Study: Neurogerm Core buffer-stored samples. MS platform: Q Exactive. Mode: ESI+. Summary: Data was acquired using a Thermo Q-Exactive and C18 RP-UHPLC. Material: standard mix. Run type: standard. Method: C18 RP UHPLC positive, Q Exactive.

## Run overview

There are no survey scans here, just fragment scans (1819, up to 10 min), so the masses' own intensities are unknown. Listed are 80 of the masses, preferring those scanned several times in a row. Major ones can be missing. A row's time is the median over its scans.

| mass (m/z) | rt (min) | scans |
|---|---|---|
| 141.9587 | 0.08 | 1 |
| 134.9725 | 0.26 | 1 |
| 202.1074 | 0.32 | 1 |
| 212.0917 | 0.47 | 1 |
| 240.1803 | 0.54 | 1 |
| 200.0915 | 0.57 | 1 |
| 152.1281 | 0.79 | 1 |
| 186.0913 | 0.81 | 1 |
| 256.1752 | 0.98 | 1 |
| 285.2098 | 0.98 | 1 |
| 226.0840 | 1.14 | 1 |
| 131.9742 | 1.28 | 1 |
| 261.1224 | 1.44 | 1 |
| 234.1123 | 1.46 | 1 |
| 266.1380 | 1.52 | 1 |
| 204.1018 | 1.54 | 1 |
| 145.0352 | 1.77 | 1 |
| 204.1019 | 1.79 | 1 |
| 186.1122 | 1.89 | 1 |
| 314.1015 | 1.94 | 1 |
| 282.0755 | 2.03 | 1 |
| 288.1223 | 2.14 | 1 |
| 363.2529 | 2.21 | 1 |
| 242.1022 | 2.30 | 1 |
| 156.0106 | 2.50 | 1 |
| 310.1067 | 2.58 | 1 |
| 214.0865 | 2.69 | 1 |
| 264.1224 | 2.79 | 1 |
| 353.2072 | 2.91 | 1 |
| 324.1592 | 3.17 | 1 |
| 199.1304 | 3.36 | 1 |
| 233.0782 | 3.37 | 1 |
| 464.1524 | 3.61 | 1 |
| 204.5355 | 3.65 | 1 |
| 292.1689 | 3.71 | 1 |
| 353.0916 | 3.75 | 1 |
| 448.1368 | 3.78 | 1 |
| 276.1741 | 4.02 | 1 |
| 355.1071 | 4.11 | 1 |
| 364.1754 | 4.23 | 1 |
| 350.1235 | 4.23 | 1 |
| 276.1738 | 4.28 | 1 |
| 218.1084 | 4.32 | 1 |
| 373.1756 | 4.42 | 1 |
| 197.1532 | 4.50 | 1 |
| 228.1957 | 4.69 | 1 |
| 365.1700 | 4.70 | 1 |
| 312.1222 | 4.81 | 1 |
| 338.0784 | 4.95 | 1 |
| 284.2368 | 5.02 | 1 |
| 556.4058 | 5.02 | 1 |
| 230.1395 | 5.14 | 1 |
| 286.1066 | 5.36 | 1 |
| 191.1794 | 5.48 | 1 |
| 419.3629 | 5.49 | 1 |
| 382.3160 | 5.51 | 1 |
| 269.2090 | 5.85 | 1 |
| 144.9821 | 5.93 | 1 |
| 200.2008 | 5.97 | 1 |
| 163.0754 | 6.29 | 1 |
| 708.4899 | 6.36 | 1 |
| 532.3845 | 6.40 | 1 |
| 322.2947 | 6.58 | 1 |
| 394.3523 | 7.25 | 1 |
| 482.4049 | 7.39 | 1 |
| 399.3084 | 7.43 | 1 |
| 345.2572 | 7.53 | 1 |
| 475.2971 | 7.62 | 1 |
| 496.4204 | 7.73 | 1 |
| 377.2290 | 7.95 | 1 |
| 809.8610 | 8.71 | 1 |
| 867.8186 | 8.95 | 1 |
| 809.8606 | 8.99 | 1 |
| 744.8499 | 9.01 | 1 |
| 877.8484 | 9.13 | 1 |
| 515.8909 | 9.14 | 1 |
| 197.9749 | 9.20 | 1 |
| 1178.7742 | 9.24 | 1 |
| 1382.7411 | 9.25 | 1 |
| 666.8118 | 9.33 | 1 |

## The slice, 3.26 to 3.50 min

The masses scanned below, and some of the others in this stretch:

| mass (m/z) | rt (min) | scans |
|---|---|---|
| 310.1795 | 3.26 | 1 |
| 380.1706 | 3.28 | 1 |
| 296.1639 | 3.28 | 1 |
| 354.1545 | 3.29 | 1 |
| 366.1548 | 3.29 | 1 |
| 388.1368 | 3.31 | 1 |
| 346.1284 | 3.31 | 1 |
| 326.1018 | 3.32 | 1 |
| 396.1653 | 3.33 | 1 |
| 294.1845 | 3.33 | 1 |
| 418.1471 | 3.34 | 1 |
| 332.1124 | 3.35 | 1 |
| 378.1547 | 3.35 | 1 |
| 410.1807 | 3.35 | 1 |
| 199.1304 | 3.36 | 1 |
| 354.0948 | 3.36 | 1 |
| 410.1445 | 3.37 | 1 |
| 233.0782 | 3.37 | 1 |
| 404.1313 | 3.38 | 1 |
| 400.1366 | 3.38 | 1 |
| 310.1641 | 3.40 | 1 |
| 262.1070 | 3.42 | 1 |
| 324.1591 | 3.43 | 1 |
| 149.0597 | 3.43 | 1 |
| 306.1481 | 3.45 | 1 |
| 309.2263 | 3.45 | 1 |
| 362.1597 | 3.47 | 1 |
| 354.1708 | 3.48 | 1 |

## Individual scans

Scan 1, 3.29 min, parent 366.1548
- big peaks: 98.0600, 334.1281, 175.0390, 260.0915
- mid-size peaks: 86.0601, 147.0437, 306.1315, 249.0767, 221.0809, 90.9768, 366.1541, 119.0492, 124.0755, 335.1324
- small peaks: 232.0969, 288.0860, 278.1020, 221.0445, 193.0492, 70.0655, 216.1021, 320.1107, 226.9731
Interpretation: Likely formula C18H23NO7 ([M+H]+, ion C18H24NO7+). Confidence 0.93.

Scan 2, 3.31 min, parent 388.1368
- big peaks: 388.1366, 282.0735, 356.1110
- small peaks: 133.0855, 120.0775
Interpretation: Appears at about the same time as scan 1, and the two masses fit one molecule, C18H23NO7, as [M+H]+ there and [M+Na]+ here. That would make the ion C18H23NNaO7+.

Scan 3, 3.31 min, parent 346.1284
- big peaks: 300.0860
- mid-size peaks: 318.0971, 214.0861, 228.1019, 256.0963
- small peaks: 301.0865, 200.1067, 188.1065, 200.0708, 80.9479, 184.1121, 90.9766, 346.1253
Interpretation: Ranked ion formulas (unconfirmed): C18H20NO6+, score 0.85. Mass differences fit C2H4 to 318.0971, C2H6O to 300.0860, C5H8O4 to 214.0861.

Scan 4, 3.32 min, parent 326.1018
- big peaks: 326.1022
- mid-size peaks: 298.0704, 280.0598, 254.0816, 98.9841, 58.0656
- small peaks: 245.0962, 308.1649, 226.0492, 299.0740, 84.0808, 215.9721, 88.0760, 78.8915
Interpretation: Ranked ion formulas (unconfirmed): C18H16NO5+, score 0.82. If right, neutral C18H15NO5, [M+H]+. Mass differences fit C2H4 to 298.0704, C2H6O to 280.0598. By mass alone: 84.0808 C5H10N+, 58.0656 C3H8N+.

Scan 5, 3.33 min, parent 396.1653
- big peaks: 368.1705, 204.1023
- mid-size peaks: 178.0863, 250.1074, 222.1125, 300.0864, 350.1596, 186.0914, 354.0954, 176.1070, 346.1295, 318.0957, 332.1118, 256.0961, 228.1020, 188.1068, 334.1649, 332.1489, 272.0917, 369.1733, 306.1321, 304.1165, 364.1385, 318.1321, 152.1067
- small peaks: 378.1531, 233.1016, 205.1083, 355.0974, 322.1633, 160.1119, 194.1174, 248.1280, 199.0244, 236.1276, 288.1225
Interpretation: Likely formula C19H25NO8 ([M+H]+, ion C19H26NO8+). Confidence 0.88.

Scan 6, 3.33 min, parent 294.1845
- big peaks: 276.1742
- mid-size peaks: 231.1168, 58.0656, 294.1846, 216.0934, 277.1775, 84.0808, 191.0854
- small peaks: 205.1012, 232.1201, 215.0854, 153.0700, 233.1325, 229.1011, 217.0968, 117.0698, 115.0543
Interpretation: [M+H]+ of C20H23NO, probably E-10-Hydroxyamitriptyline, CN(C)CCC=C1c2ccccc2CC(O)c2ccccc21. Confidence 0.73.
Possible structures for C20H23NO [M+H]+ (probability): 73% E-10-Hydroxyamitriptyline, CN(C)CCC=C1c2ccccc2CC(O)c2ccccc21 | 5% CN(C)CCCC1(O)c2ccccc2C=Cc2ccccc21 | 22% none of these

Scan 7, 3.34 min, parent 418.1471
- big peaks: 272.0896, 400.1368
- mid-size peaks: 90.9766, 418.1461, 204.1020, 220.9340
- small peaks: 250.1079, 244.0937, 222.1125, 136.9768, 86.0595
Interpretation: Likely formula C19H25NO8 ([M+Na]+, ion C19H25NNaO8+). This ion alone may not settle the call. Confidence 0.82.

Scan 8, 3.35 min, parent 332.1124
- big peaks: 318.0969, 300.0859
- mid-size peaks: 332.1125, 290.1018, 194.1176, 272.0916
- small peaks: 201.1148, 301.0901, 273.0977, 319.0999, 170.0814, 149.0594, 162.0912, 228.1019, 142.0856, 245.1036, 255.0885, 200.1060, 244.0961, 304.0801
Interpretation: Tentative composition C17H18NO6+. Confidence 0.74.

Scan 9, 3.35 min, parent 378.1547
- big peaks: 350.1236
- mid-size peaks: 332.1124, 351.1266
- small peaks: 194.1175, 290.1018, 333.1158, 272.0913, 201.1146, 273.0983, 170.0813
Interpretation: Tentative composition C19H24NO7+. Confidence 0.75.

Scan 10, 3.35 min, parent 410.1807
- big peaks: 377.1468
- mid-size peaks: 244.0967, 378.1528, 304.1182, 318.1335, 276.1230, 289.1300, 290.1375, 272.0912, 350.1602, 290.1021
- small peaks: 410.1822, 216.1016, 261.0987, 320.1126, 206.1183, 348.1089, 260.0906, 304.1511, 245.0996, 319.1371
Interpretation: Ranked ion formulas (unconfirmed): C20H28NO8+, score 0.62. Mass differences fit C2H4O2 to 350.1602.

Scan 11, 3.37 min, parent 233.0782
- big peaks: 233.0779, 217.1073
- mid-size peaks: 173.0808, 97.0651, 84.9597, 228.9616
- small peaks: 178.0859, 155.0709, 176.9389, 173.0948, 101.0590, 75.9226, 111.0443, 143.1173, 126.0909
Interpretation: Composition C11H14NaO4+; not identified further. This ion alone may not settle the call.

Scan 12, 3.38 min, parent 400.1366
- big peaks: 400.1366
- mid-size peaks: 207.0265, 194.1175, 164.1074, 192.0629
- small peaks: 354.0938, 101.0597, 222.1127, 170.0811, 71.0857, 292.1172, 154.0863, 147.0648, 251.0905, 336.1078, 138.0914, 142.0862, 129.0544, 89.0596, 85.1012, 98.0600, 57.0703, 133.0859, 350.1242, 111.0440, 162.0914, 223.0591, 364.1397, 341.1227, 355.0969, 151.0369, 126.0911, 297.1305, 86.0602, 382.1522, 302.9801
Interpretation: Tentative composition C19H23NNaO7+. This ion alone may not settle the call. Confidence 0.72.

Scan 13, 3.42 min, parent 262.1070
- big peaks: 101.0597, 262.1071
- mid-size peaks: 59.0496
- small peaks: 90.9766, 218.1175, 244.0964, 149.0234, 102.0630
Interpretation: Composition C14H16NO4+; not identified further. Confidence 1.00.

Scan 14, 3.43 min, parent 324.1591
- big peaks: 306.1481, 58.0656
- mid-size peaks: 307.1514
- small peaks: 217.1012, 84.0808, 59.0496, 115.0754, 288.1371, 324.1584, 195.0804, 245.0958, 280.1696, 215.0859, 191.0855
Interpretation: Likely formula C20H21NO3 ([M+H]+, ion C20H22NO3+). Confidence 0.86.

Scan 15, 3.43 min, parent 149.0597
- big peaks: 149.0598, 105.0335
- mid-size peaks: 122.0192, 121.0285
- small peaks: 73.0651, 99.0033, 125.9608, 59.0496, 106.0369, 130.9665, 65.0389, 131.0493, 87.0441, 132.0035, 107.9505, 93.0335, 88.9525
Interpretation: Composition C9H9O2+; not identified further. Confidence 0.98.
Possible structures (probability): 11% 2-Hydroxyethyl benzoate, O=C(OCCO)c1ccccc1 as [M+H-H2O]+ | 5% Vinyl benzoate, C=COC(=O)c1ccccc1 as [M+H]+ | 4% Cinnamic acid, O=C(O)C=Cc1ccccc1 as [M+H]+ | 80% none of these

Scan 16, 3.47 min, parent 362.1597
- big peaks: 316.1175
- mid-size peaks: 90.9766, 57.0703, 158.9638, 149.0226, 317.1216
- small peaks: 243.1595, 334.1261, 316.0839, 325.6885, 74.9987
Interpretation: Likely formula C19H23NO6 ([M+H]+, ion C19H24NO6+). Confidence 0.92.

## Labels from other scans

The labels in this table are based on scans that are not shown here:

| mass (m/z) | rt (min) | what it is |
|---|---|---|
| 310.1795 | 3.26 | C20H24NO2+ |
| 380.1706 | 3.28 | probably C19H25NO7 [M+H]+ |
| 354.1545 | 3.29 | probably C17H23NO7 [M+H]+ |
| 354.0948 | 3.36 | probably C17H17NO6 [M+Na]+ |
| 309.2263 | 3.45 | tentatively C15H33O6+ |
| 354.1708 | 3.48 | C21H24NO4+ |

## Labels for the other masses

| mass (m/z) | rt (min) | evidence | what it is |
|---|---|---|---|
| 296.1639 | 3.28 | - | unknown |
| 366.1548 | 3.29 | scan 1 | probably C18H23NO7 [M+H]+ |
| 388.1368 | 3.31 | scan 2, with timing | probably [M+Na]+ of the molecule that gives 366.1548 (C18H23NO7) |
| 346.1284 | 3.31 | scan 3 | unknown |
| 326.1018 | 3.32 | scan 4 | unknown |
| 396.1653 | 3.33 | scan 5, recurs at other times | probably C19H25NO8 [M+H]+ (perhaps background, or a peak's tail) |
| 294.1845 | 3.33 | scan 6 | likely E-10-Hydroxyamitriptyline, C20H23NO [M+H]+ |
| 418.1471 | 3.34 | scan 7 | probably C19H25NO8 [M+Na]+ |
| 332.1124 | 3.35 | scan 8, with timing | probably [M+H]+ of the molecule that gives 354.0948 (C17H17NO6) |
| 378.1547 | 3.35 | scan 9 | tentatively C19H24NO7+ |
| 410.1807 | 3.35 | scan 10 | unknown |
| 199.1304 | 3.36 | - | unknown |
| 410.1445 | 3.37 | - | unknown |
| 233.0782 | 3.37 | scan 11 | probably C11H14NaO4+ |
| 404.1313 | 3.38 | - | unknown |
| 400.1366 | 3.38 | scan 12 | tentatively C19H23NNaO7+ |
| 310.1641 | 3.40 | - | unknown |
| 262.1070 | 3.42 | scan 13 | C14H16NO4+ |
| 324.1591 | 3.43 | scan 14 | probably C20H21NO3 [M+H]+ |
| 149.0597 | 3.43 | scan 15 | C9H9O2+ |
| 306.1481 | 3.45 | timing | probably [M+H-H2O]+ of the molecule that gives 324.1591 (C20H21NO3) |
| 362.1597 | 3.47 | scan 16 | probably C19H23NO6 [M+H]+ |

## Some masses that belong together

- At 3.29 min, 2 masses probably come from one molecule, C18H23NO7: 366.1548 [M+H]+ and 388.1368 [M+Na]+.
- At 3.36 min, 2 masses probably come from one molecule, C17H17NO6: 354.0948 [M+Na]+ and 332.1124 [M+H]+.
- At 3.43 min, 2 masses probably come from one molecule, C20H21NO3: 324.1591 [M+H]+ and 306.1481 [M+H-H2O]+.